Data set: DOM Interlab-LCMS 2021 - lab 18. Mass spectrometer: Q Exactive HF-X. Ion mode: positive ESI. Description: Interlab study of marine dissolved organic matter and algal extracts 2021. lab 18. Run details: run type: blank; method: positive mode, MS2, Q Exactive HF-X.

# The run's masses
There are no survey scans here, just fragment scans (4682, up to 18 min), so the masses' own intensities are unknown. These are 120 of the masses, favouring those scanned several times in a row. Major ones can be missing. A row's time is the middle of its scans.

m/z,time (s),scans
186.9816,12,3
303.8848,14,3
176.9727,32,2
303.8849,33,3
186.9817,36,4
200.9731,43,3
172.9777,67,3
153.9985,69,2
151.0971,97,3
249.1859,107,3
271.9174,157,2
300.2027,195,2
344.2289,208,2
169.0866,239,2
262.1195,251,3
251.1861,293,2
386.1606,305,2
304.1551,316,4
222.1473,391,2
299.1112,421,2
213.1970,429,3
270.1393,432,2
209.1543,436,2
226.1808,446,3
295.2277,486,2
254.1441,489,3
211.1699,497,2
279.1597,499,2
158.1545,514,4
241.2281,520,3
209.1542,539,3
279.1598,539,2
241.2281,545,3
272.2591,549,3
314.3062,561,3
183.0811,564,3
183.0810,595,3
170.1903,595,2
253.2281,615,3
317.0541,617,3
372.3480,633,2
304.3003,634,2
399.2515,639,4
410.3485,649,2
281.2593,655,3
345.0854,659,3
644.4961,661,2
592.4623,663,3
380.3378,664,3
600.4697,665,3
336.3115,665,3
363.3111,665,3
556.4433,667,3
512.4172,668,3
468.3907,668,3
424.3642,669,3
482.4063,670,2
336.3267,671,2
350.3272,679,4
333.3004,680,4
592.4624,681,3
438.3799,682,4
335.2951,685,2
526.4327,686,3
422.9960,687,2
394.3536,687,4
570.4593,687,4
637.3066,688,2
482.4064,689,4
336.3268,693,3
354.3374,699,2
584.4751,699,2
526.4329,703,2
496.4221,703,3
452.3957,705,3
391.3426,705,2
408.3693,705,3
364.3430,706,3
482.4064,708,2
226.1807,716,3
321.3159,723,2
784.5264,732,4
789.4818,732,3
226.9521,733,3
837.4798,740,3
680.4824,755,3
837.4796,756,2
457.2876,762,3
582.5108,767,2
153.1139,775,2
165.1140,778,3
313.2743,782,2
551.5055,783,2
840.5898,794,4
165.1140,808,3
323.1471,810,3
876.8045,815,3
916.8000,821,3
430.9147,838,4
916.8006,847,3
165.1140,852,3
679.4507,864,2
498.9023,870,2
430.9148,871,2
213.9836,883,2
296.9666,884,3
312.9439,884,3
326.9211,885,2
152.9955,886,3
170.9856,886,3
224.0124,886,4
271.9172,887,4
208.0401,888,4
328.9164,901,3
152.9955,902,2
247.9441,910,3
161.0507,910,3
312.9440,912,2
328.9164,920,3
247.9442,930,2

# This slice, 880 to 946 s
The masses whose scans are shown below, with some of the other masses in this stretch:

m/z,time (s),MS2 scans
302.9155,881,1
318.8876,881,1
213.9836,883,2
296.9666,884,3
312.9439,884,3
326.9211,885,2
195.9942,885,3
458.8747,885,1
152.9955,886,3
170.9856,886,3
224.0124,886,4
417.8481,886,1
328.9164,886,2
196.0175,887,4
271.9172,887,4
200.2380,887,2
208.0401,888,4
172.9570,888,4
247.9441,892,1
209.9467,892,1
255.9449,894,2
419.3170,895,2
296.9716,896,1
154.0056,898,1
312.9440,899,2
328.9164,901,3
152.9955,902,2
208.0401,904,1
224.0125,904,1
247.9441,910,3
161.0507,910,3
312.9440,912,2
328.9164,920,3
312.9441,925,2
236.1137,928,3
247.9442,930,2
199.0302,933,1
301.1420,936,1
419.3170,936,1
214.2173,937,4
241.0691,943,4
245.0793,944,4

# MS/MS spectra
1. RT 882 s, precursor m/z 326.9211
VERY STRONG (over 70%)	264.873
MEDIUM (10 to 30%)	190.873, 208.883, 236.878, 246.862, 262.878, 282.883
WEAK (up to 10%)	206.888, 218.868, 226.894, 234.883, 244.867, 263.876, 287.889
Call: Likely inorganic or metal-containing ion.

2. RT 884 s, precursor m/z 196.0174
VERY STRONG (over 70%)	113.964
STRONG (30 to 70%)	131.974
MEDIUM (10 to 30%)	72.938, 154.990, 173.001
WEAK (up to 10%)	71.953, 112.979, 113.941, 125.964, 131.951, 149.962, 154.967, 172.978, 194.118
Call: Likely inorganic or metal-containing ion.

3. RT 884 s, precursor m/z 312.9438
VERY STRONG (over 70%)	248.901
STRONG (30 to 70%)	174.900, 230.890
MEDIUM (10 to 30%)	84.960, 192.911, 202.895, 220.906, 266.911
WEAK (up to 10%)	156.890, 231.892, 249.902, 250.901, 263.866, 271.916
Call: Likely inorganic or metal-containing ion.

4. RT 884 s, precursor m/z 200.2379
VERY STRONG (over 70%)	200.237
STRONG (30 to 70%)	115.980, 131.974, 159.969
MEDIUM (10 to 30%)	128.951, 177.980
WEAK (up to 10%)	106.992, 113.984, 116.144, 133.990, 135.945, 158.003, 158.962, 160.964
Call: Best ion formula, uncertain: C13H30N+. Some main peaks are unassigned, so the spectrum may be mixed.

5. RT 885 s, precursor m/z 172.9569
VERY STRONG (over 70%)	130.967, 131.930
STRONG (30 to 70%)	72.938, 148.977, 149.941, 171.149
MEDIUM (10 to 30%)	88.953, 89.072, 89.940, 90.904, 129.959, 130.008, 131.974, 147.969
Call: Likely inorganic or metal-containing ion.

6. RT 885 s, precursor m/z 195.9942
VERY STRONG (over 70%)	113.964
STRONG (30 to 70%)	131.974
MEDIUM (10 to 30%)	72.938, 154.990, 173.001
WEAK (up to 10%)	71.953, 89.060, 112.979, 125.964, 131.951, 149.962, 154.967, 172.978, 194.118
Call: Likely inorganic or metal-containing ion. A better scan would help confirm this.

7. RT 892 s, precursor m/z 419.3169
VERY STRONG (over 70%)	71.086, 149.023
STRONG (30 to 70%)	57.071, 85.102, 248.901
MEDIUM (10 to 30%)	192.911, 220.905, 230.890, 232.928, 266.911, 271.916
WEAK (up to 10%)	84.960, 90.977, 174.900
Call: C26H43O4+; most likely C26H42O4 as [M+H]+. No structure assigned. Likely class: Benzene and substituted derivatives.
Peak formulas, by exact mass:
- 57.071 C4H9+
- 71.086 C5H11+
- 85.102 C6H13+
- 149.023 C8H5O3+

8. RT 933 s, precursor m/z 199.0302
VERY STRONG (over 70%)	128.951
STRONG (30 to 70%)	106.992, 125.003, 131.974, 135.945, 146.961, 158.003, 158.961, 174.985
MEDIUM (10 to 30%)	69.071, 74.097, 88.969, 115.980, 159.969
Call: Likely inorganic or metal-containing ion.

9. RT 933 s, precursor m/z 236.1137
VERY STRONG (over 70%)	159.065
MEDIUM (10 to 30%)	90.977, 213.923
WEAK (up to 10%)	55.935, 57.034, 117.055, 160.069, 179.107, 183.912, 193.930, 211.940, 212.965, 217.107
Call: Tentatively triacetin, CC(=O)OCC(COC(C)=O)OC(C)=O or a related isomer (C9H14O6, [M+NH4]+).
Peak formulas, by exact mass:
- 57.034 C3H5O+
- 159.065 C7H11O4+ (loss of C2H7NO2)
Chance of each structure for C9H14O6 [M+NH4]+:
- 0.43 triacetin, CC(=O)OCC(COC(C)=O)OC(C)=O
- 0.57 something else

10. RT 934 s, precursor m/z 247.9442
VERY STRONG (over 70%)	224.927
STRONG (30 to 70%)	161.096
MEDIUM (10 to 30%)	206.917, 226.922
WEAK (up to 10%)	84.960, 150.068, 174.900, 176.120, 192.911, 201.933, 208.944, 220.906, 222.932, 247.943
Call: Likely inorganic or metal-containing ion.

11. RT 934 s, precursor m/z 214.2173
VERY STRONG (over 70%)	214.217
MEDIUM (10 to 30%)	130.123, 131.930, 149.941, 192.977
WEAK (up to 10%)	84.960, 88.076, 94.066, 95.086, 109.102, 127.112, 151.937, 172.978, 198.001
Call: C13H28NO+; most likely C13H27NO as [M+H]+. No structure assigned.

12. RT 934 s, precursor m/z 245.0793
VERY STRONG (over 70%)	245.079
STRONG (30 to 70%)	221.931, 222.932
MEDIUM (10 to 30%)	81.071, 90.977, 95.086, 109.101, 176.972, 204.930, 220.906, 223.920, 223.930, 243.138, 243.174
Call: Best ion formula, uncertain: C12H14NaO4+. A better scan would help confirm this.

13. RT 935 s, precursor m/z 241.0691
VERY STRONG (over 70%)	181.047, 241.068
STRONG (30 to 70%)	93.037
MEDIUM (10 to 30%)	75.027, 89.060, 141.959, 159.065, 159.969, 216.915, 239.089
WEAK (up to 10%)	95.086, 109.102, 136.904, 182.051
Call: Tentatively triacetin, CC(=O)OCC(COC(C)=O)OC(C)=O or a related isomer (C9H14O6, [M+Na]+).

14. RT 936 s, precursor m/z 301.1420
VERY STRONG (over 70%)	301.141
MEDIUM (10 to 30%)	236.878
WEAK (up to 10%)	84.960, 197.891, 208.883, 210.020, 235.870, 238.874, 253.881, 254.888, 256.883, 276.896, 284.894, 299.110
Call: No confident match or formula.

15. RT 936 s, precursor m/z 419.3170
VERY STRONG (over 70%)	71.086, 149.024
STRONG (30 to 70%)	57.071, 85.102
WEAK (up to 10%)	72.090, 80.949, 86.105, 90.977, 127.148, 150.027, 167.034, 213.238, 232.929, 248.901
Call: C26H43O4+; most likely C26H42O4 as [M+H]+. No structure assigned. Likely class: Benzene and substituted derivatives.
Peak formulas, by exact mass:
- 57.071 C4H9+
- 71.086 C5H11+
- 85.102 C6H13+
- 149.024 C8H5O3+

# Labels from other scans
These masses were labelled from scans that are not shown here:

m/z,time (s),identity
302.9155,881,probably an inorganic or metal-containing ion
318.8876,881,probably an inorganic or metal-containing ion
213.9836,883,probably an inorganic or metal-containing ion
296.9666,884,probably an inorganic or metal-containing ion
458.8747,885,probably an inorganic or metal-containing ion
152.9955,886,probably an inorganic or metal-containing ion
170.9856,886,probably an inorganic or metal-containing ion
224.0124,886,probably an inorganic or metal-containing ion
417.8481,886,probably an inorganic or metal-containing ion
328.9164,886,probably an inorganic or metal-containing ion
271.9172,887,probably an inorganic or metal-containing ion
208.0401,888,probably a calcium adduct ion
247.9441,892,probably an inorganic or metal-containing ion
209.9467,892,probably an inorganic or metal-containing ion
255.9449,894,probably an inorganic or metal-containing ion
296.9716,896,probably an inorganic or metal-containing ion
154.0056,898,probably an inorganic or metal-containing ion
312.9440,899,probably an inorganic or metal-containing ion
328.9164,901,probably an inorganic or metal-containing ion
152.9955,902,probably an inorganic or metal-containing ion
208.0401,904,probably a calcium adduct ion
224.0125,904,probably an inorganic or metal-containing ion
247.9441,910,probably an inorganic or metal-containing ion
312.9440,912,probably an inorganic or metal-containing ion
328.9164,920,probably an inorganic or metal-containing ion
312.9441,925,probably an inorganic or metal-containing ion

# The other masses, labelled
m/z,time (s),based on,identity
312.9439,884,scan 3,probably an inorganic or metal-containing ion
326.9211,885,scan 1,probably an inorganic or metal-containing ion
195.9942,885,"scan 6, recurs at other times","probably an inorganic or metal-containing ion (perhaps background, or a peak's tail)"
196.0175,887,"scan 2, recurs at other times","probably an inorganic or metal-containing ion (perhaps background, or a peak's tail)"
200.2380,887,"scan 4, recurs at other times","tentatively C13H30N+ (the spectrum may be mixed) (perhaps background, or a peak's tail)"
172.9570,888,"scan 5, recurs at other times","probably an inorganic or metal-containing ion (perhaps background, or a peak's tail)"
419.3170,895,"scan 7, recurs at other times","probably C26H42O4 [M+H]+ (perhaps background, or a peak's tail)"
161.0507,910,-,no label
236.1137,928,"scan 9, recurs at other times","tentatively triacetin or an isomer, C9H14O6 [M+NH4]+ (perhaps background, or a peak's tail)"
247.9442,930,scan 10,probably an inorganic or metal-containing ion
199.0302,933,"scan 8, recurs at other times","probably an inorganic or metal-containing ion (perhaps background, or a peak's tail)"
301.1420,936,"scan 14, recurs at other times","no label (perhaps background, or a peak's tail)"
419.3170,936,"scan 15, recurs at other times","probably C26H42O4 [M+H]+ (perhaps background, or a peak's tail)"
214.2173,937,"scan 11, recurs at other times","probably C13H27NO [M+H]+ (perhaps background, or a peak's tail)"
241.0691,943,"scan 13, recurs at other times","tentatively triacetin or an isomer, C9H14O6 [M+Na]+ (perhaps background, or a peak's tail)"
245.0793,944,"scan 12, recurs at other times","tentatively C12H14NaO4+ (perhaps background, or a peak's tail)"